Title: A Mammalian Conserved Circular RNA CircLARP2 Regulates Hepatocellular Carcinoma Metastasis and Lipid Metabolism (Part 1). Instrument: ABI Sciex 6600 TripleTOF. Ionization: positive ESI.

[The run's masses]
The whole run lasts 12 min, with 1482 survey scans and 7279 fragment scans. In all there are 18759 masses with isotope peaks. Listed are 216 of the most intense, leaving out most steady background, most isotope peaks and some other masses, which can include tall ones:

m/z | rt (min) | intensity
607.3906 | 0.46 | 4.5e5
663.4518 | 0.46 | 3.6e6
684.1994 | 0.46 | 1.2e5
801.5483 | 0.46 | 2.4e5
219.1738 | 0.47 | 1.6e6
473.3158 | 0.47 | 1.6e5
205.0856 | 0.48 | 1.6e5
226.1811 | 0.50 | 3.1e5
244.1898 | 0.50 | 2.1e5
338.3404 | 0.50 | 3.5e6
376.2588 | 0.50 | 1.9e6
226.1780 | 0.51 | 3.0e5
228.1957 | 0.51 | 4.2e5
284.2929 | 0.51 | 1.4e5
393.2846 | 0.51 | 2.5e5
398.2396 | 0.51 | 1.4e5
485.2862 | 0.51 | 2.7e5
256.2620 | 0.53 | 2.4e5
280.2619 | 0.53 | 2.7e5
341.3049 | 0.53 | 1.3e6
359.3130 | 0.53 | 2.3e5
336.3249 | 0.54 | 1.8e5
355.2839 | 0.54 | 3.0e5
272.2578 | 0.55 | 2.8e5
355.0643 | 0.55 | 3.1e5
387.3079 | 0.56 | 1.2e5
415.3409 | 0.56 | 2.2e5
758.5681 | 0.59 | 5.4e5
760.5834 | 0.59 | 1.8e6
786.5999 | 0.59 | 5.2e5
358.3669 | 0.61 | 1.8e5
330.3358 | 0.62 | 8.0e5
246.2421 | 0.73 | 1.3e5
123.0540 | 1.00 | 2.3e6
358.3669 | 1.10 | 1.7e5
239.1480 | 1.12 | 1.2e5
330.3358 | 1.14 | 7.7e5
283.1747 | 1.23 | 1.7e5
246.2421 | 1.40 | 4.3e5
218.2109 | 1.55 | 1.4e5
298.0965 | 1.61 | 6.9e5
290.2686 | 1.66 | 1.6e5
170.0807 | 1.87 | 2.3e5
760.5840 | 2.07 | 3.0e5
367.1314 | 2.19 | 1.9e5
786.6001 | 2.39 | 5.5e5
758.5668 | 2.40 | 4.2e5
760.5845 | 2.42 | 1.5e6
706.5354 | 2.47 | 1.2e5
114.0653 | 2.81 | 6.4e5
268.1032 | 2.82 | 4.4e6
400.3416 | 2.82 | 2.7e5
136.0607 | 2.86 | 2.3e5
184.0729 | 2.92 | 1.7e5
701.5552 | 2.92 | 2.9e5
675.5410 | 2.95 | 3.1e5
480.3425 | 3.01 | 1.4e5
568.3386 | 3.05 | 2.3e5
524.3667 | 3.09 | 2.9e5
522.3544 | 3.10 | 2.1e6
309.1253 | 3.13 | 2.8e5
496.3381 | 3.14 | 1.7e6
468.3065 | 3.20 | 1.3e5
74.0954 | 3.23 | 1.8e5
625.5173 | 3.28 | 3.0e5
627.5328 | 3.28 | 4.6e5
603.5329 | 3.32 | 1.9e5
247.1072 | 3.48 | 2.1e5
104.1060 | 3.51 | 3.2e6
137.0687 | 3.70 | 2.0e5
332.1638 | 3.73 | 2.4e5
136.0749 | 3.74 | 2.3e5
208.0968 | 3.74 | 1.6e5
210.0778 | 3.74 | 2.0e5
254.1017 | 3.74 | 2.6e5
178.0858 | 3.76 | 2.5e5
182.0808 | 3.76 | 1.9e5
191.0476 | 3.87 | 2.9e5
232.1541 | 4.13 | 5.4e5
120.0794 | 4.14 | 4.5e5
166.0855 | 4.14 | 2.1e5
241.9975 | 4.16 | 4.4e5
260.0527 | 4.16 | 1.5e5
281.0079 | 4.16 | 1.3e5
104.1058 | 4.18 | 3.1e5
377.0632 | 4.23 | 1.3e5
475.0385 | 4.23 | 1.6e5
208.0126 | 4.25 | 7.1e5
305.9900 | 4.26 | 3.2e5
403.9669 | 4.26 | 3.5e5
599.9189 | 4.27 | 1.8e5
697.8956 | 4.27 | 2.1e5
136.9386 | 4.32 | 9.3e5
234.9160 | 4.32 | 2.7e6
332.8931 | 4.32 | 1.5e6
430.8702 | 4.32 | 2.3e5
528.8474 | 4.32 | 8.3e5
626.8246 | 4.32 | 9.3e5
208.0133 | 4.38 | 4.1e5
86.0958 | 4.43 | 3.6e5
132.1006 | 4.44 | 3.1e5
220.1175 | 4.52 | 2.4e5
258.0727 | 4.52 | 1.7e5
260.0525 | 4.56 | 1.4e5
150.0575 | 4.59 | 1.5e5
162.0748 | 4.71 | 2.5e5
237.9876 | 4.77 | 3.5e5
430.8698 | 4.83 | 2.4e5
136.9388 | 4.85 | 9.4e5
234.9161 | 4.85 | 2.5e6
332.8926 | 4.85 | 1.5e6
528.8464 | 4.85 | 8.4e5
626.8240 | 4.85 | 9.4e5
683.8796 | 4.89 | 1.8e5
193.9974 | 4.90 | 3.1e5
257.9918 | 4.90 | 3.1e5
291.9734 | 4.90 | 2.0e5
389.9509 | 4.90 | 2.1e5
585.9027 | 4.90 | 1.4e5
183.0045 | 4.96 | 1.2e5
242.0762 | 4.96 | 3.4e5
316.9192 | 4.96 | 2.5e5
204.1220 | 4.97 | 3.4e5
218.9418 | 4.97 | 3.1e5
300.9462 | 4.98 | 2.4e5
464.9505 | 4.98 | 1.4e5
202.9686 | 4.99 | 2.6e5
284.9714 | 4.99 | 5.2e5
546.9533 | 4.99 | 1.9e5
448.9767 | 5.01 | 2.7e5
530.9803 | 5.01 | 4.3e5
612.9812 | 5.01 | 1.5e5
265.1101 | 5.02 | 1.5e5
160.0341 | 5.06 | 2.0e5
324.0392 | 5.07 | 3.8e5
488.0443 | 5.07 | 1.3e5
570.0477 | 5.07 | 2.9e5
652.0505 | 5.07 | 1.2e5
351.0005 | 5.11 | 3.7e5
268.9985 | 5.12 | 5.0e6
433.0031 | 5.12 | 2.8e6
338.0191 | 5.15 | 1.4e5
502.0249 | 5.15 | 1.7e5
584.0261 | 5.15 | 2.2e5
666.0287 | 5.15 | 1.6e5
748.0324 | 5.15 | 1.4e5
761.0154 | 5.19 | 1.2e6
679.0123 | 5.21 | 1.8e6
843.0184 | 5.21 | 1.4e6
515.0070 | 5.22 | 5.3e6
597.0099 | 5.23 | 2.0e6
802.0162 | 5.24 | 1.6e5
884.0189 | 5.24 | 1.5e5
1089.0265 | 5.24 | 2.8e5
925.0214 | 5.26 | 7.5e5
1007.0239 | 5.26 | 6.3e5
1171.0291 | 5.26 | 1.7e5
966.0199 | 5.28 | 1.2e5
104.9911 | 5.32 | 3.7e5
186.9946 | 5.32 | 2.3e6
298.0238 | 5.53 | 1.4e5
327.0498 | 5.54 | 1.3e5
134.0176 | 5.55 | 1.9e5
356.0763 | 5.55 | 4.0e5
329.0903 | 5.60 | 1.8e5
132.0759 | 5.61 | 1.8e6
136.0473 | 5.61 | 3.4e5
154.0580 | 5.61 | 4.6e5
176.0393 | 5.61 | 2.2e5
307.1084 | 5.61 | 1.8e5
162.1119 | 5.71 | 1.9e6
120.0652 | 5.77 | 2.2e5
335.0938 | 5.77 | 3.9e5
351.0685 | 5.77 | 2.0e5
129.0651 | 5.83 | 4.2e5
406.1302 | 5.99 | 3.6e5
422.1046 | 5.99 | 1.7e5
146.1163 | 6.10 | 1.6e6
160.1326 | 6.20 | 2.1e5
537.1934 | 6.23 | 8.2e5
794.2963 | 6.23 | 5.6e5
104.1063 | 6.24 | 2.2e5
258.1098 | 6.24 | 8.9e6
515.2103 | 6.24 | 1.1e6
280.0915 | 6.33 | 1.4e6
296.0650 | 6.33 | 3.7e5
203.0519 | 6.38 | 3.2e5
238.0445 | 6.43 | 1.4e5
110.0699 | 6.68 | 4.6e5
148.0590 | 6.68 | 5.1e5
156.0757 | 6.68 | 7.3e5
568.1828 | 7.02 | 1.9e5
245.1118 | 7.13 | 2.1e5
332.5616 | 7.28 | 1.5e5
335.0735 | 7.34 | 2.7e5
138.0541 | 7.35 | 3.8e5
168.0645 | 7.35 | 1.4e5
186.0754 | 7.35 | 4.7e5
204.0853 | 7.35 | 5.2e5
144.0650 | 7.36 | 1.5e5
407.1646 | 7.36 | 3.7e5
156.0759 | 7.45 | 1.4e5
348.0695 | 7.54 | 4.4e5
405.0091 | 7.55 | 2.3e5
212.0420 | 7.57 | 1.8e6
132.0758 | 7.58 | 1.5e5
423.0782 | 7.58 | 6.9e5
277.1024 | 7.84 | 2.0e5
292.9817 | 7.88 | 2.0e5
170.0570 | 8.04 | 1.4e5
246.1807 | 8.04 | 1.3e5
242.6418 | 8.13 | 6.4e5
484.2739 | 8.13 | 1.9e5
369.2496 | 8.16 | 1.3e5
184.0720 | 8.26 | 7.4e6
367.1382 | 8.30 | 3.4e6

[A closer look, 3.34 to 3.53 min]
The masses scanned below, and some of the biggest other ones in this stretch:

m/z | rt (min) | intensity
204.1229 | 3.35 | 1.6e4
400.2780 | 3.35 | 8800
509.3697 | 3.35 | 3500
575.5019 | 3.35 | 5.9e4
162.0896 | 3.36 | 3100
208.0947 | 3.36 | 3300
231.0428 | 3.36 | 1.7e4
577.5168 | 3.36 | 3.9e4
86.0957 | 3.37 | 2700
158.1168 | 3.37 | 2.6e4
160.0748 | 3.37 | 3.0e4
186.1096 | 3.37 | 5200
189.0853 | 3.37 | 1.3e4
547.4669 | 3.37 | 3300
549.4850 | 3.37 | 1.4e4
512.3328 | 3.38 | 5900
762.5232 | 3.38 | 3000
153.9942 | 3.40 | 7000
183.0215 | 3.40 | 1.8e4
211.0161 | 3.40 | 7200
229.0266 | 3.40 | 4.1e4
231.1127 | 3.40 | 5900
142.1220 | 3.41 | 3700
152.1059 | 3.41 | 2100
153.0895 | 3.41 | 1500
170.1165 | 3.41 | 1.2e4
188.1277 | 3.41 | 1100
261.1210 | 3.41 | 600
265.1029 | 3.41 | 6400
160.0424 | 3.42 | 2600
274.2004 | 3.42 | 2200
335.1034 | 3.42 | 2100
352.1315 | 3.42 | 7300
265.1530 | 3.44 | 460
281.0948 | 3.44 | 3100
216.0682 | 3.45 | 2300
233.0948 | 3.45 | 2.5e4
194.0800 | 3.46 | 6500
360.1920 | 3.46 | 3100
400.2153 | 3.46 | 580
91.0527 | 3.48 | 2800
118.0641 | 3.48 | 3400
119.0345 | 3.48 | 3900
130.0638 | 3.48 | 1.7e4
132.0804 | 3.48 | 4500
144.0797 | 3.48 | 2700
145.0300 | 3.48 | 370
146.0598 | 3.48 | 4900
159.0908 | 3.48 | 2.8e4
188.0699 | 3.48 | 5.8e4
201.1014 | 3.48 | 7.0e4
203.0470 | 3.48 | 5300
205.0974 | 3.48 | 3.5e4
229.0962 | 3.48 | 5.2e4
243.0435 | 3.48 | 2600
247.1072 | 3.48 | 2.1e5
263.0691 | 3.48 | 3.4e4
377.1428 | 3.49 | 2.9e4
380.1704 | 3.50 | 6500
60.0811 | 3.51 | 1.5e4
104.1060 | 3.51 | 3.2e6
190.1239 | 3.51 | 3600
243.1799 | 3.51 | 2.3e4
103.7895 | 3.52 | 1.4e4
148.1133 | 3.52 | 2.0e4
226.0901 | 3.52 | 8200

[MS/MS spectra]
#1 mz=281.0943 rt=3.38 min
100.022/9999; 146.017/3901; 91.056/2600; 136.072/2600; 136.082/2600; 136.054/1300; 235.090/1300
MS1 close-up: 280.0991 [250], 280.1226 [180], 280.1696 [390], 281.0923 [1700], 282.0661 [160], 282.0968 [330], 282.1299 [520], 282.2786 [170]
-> C13H17N2O3S+; most likely C13H16N2O3S as [M+H]+. No structure assigned. (p = 0.89). Likely class: Carboxylic acids and derivatives. A better scan would help confirm this.
Peaks:
235.090 = C12H15N2OS+ (CH2O2 lost)
100.022 = C4H6NS+ (C9H11NO3 lost)
91.056 = C4H11S+ (C9H6N2O3 lost)
Candidates for C13H16N2O3S [M+H]+, with the chance of each:
O=C(Cc1ccccc1)NCC1NC(C(=O)O)CS1: 35%
other: 65%

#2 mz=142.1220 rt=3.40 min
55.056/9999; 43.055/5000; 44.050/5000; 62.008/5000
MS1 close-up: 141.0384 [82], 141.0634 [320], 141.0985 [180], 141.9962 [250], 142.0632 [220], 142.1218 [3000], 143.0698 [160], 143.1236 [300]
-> Tentative composition C8H16NO+. Much of the strong signal is not assigned to this ion.

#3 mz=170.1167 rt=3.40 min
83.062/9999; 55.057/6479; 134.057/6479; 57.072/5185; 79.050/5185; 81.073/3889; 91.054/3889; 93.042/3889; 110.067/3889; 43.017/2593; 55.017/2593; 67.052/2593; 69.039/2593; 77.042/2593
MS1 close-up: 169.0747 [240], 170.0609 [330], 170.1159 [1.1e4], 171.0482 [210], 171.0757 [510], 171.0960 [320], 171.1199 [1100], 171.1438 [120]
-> Tentative composition C9H16NO2+. Much of the strong signal is not assigned to this ion.

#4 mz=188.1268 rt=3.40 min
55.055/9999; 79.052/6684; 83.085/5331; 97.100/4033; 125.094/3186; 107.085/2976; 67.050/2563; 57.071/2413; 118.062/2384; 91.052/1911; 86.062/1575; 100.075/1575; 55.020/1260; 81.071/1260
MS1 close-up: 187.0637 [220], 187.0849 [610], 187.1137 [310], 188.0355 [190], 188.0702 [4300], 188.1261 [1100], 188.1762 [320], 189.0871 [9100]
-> C9H18NO3+; most likely C9H17NO3 as [M+H]+. No structure assigned. A better scan would help confirm this. (p = 0.92) The spectrum may be mixed.
Peaks:
107.085 = C8H11+
100.075 = C5H10NO+ (C4H8O2 lost)
97.100 = C7H13+ (C2H5NO3 lost)
83.085 = C6H11+ (C3H7NO3 lost)
81.071 = C6H9+ (C3H9NO3 lost)
57.071 = C4H9+ (C5H9NO3 lost)
55.055 = C4H7+ (C5H11NO3 lost)
Candidates for C9H17NO3 [M+H]+, with the chance of each:
9-amino-9-oxononanoic acid, NC(=O)CCCCCCCC(=O)O: 39%
other: 61%

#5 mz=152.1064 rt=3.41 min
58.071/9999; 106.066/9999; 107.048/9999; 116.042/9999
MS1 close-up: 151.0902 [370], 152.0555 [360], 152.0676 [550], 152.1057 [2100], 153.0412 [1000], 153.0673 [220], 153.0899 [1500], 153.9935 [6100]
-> C9H14NO+; most likely C9H13NO as [M+H]+. No structure assigned. (p = 0.71).
Peaks:
107.048 = C7H7O+ (C2H7N lost)
106.066 = C7H8N+ (C2H6O lost)
Candidates for C9H13NO [M+H]+, with the chance of each:
Gepefrine, CC(N)Cc1cccc(O)c1: 26%
other: 74%

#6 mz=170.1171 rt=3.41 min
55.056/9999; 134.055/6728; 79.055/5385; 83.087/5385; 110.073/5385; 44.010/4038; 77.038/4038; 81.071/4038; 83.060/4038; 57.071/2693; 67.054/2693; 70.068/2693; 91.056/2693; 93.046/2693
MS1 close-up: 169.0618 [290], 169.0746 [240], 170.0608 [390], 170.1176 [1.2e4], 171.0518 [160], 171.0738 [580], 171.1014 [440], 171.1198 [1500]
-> Tentative composition C9H16NO2+. A better scan would help confirm this. Much of the strong signal is not assigned to this ion.

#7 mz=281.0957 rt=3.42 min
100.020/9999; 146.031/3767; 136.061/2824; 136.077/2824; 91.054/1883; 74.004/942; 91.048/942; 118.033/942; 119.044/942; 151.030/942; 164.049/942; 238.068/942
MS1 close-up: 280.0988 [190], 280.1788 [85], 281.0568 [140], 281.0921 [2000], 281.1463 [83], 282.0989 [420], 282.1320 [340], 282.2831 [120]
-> C13H17N2O3S+; most likely C13H16N2O3S as [M+H]+. No structure assigned. (p = 0.91). Likely class: Carboxylic acids and derivatives.
Peaks:
119.044 = C3H7N2O3+ (C10H10S lost)
118.033 = C4H8NOS+ (C9H9NO2 lost)
100.020 = C4H6NS+ (C9H11NO3 lost)
91.054 = C7H7+ (C6H10N2O3S lost)
Candidates for C13H16N2O3S [M+H]+, with the chance of each:
O=C(Cc1ccccc1)NCC1NC(C(=O)O)CS1: 43%
other: 57%

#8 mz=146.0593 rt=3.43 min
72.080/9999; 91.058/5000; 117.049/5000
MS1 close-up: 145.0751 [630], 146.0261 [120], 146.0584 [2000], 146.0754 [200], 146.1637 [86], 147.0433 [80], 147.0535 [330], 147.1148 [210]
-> The ion is C9H8NO+. A better scan would help confirm this. Much of the strong signal is not assigned to this ion.

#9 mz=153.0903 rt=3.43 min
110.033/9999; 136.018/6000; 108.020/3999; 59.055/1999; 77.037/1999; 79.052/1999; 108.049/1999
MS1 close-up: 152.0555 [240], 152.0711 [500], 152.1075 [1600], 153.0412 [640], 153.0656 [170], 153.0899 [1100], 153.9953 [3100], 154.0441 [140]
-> Tentative composition C9H13O2+. Another ion of the same compound would help confirm this. Much of the strong signal is not assigned to this ion.

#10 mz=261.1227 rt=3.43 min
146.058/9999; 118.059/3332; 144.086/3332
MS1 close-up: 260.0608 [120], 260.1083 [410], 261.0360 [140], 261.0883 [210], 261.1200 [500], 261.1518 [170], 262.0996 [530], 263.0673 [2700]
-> Tentative composition C14H17N2O3+. A better scan would help confirm this. Much of the strong signal is not assigned to this ion. The spectrum may be mixed.

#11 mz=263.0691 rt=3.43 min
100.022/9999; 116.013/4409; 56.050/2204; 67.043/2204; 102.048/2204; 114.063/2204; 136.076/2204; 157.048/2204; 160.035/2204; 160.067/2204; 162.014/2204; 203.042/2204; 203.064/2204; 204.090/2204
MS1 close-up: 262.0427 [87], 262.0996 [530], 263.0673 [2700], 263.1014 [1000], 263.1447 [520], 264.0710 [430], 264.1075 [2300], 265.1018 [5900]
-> C9H15N2O5S+; most likely C9H14N2O5S as [M+H]+. No structure assigned. (p = 0.89). Likely class: Carboxylic acids and derivatives. A better scan would help confirm this.
Peaks:
157.048 = C7H9O4+ (C2H6N2OS lost)
136.076 = C8H10NO+ (CH5NO4S lost)
100.022 = C4H6NS+ (C5H9NO5 lost)
56.050 = C3H6N+

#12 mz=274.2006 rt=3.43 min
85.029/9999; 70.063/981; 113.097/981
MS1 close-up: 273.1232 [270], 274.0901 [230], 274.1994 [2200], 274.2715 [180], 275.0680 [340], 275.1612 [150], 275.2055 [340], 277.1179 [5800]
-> The ion is C14H28NO4+. (p = 0.93).
Peaks:
113.097 = C7H13O+ (C7H15NO3 lost)
85.029 = C4H5O2+ (C10H23NO2 lost)

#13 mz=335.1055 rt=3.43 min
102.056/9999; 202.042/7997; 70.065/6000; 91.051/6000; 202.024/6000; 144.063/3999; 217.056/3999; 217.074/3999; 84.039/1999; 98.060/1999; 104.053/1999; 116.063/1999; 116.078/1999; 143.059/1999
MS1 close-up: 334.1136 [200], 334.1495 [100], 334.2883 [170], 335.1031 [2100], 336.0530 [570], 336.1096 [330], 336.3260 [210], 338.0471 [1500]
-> Tentative composition C16H19N2O4S+. Another ion of the same compound would help confirm this. (p = 0.79).
Peaks:
217.074 = C15H9N2+
143.059 = C9H7N2+ (C7H12O4S lost)
104.053 = C4H10NS+
102.056 = C4H8NO2+
98.060 = C5H8NO+
91.051 = C2H7N2O2+
70.065 = C4H8N+

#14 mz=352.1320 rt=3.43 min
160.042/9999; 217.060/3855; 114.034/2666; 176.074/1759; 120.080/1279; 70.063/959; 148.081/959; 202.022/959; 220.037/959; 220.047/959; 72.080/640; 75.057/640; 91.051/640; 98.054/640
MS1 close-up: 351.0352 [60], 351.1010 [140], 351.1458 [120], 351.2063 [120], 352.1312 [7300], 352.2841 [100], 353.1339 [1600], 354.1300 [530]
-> The ion is C16H22N3O4S+. (p = 1.00).
Peaks:
217.060 = C11H9N2O3+ (C5H13NOS lost)
176.074 = C7H14NO2S+ (C9H8N2O2 lost)
160.042 = C6H10NO2S+ (C10H12N2O2 lost)
120.080 = C8H10N+
91.051 = C2H7N2O2+
75.057 = C2H7N2O+
72.080 = C4H10N+

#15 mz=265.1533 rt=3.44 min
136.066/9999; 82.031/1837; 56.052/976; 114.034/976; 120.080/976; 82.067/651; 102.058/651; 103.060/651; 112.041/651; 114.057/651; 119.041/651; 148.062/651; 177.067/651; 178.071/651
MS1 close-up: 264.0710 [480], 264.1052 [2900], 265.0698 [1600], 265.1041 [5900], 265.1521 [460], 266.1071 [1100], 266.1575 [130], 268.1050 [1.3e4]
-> Tentative composition C14H21N2O3+. A better scan would help confirm this. Much of the strong signal is not assigned to this ion. The spectrum may be mixed.

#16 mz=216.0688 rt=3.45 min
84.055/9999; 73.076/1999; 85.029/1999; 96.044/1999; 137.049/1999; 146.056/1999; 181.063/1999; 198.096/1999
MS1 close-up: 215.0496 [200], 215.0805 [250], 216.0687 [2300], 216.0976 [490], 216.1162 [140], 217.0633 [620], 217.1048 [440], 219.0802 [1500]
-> Tentative composition C9H14NO3S+. Another ion of the same compound would help confirm this. Much of the strong signal is not assigned to this ion.

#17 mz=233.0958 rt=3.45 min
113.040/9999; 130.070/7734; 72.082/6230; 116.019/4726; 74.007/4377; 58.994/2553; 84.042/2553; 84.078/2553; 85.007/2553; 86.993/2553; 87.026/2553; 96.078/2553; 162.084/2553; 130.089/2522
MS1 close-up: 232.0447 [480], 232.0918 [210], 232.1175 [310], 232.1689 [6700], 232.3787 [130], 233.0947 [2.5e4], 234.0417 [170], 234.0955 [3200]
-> C9H17N2O3S+; most likely C9H16N2O3S as [M+H]+. No structure assigned.

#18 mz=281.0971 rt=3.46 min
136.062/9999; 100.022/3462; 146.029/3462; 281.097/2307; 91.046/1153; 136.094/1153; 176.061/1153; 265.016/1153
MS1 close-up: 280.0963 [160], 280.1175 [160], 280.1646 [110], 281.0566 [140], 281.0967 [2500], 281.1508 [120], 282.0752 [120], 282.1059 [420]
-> C13H17N2O3S+; most likely C13H16N2O3S as [M+H]+. No structure assigned. (p = 0.88). Likely class: Carboxylic acids and derivatives. A better scan would help confirm this.
Peaks:
281.097 = C13H17N2O3S+ precursor
100.022 = C4H6NS+ (C9H11NO3 lost)
Candidates for C13H16N2O3S [M+H]+, with the chance of each:
O=C(Cc1ccccc1)NCC1NC(C(=O)O)CS1: 35%
other: 65%

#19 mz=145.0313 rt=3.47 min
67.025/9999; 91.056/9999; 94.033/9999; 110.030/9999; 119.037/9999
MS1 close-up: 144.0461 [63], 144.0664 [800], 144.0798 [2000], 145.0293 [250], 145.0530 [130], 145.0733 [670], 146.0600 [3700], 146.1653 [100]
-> Tentative composition C6H9O2S+. Another ion of the same compound would help confirm this. Much of the strong signal is not assigned to this ion. The spectrum may be mixed.

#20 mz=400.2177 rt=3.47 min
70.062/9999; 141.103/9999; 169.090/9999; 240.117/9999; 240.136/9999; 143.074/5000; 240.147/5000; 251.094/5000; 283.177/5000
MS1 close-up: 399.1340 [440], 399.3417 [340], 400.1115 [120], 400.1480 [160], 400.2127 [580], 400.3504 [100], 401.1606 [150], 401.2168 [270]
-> C17H30N5O6+; most likely C17H29N5O6 as [M+H]+. No structure assigned. (p = 0.80). Likely class: Polypeptides. A better scan would help confirm this.
Peaks:
283.177 = C13H23N4O3+ (C4H7NO3 lost)
240.117 = C7H18N3O6+ (C10H12N2 lost)
141.103 = C7H13N2O+
Candidates for C17H29N5O6 [M+H]+, with the chance of each:
CC(N)C(=O)N1CCCC1C(=O)NC(C)C(=O)NC(C)C(=O)NC(C)C(=O)O (in silico): 9%
CC(NC(=O)C(C)NC(=O)C(C)NC(=O)C(C)NC(=O)C1CCCN1)C(=O)O: 4%
other: 87%

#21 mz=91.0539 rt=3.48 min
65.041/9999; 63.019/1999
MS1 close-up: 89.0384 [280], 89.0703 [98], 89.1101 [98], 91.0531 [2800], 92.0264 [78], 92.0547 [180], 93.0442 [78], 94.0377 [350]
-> The ion is C7H7+. A better scan would help confirm this. Much of the strong signal is not assigned to this ion.

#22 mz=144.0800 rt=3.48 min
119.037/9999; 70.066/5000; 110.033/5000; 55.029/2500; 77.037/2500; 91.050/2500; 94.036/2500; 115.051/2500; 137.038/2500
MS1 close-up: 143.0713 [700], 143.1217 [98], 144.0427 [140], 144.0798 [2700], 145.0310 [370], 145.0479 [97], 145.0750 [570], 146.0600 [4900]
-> The ion is C10H10N+. A better scan would help confirm this. Much of the strong signal is not assigned to this ion.

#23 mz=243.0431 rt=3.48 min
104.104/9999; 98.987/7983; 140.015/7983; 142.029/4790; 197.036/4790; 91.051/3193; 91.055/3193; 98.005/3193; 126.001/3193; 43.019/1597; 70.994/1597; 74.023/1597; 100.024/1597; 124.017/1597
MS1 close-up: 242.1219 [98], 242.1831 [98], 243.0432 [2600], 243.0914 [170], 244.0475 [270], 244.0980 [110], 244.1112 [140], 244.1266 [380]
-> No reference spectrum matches. No formula scored well. Fragments with one fitting formula: 91.055 C7H7+, 74.023 C2H4NO2+. Often a marker: 91.055 (benzyl or tropylium); isomers are possible.

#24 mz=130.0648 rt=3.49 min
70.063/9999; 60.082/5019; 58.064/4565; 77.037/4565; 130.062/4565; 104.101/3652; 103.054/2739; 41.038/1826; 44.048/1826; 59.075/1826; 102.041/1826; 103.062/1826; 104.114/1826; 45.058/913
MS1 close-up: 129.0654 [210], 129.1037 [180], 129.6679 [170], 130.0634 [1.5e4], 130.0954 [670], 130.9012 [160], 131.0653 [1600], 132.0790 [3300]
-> The ion is C9H8N+. A better scan would help confirm this. Much of the strong signal is not assigned to this ion.

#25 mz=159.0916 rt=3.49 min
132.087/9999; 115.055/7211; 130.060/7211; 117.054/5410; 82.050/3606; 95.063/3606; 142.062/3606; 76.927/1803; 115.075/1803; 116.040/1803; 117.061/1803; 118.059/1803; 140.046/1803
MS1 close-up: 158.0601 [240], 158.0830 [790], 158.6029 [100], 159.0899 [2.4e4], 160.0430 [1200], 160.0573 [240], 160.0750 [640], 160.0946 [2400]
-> C10H11N2+; most likely C10H10N2 as [M+H]+. No structure assigned. Much of the strong signal is not assigned to this ion.

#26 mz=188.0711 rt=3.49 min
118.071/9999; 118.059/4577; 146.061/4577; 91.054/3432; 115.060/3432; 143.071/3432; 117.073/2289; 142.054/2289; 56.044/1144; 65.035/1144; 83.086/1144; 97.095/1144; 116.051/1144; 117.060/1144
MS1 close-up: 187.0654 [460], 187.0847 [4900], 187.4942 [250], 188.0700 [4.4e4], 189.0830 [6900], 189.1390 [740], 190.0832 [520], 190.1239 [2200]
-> The ion is C11H10NO2+. A better scan would help confirm this. Much of the strong signal is not assigned to this ion.

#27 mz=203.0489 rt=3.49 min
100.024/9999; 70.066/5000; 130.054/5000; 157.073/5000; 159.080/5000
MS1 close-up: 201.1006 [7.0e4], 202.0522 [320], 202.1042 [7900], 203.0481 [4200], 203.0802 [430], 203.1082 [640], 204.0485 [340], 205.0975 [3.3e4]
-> The ion is C7H11N2O3S+. A better scan would help confirm this. Much of the strong signal is not assigned to this ion.

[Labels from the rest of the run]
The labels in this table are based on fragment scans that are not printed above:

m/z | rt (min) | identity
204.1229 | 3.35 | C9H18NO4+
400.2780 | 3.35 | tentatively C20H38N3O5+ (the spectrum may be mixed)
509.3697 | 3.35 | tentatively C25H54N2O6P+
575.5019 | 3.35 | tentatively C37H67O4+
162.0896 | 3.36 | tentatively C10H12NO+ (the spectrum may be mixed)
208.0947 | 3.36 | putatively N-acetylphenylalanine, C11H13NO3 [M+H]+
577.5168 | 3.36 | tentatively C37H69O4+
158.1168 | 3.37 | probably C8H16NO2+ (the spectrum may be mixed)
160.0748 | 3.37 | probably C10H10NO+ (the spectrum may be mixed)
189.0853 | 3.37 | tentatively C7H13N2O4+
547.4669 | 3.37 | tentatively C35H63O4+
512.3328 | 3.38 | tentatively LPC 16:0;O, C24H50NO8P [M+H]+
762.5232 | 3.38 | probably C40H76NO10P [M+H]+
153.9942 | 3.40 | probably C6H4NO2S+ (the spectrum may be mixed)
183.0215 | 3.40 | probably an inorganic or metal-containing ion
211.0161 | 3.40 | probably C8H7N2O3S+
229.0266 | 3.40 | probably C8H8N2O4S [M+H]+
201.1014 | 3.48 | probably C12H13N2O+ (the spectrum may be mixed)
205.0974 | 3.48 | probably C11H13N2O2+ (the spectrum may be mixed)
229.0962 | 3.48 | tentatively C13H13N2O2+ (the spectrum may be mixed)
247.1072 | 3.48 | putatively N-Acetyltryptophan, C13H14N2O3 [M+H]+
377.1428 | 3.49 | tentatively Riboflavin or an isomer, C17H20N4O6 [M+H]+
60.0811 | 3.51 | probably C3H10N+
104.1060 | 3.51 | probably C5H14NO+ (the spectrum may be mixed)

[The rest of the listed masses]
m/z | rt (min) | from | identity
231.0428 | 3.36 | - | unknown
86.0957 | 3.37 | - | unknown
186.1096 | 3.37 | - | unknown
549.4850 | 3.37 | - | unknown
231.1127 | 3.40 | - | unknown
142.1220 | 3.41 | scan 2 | tentatively C8H16NO+ (the spectrum may be mixed)
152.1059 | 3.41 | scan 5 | probably C9H13NO [M+H]+
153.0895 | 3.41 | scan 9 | tentatively C9H13O2+ (the spectrum may be mixed)
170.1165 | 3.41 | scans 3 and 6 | tentatively C9H16NO2+ (the spectrum may be mixed)
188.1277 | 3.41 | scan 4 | probably C9H17NO3 [M+H]+ (the spectrum may be mixed)
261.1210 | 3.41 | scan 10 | tentatively C14H17N2O3+ (the spectrum may be mixed)
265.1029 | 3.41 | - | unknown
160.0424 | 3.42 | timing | probably an in-source fragment of the molecule that gives 352.1315 (C16H22N3O4S+)
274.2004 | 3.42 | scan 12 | C14H28NO4+
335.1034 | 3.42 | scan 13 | tentatively C16H19N2O4S+
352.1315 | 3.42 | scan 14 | C16H22N3O4S+
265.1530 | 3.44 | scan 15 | tentatively C14H21N2O3+ (the spectrum may be mixed)
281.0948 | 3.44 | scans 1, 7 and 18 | probably C13H16N2O3S [M+H]+
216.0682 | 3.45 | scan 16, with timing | probably [M+H-NH3]+ of the molecule that gives 233.0948 (C9H16N2O3S)
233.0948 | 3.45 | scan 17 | probably C9H16N2O3S [M+H]+
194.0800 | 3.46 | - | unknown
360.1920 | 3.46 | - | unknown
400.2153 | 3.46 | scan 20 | probably C17H29N5O6 [M+H]+
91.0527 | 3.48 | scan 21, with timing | C7H7+, probably an in-source fragment of the molecule that gives 188.0699 (C11H10NO2+)
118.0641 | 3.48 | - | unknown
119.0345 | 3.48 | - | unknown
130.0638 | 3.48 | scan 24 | probably C9H8N+ (the spectrum may be mixed)
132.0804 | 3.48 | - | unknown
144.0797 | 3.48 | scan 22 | probably C10H10N+ (the spectrum may be mixed)
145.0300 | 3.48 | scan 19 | tentatively C6H9O2S+ (the spectrum may be mixed)
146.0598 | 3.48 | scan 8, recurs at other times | probably C9H8NO+ (the spectrum may be mixed) (perhaps background, or a peak's tail)
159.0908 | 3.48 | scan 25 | probably C10H10N2 [M+H]+ (the spectrum may be mixed)
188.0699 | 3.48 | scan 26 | probably C11H10NO2+ (the spectrum may be mixed)
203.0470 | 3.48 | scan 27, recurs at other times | probably C7H11N2O3S+ (the spectrum may be mixed) (perhaps background, or a peak's tail)
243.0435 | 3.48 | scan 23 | unknown
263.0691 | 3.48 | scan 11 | probably C9H14N2O5S [M+H]+
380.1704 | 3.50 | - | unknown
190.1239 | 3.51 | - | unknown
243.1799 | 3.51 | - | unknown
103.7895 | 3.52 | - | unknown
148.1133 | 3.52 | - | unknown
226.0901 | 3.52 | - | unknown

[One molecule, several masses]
- At 3.45 min, 2 masses probably come from one molecule, C9H16N2O3S: 233.0948 [M+H]+ and 216.0682 [M+H-NH3]+.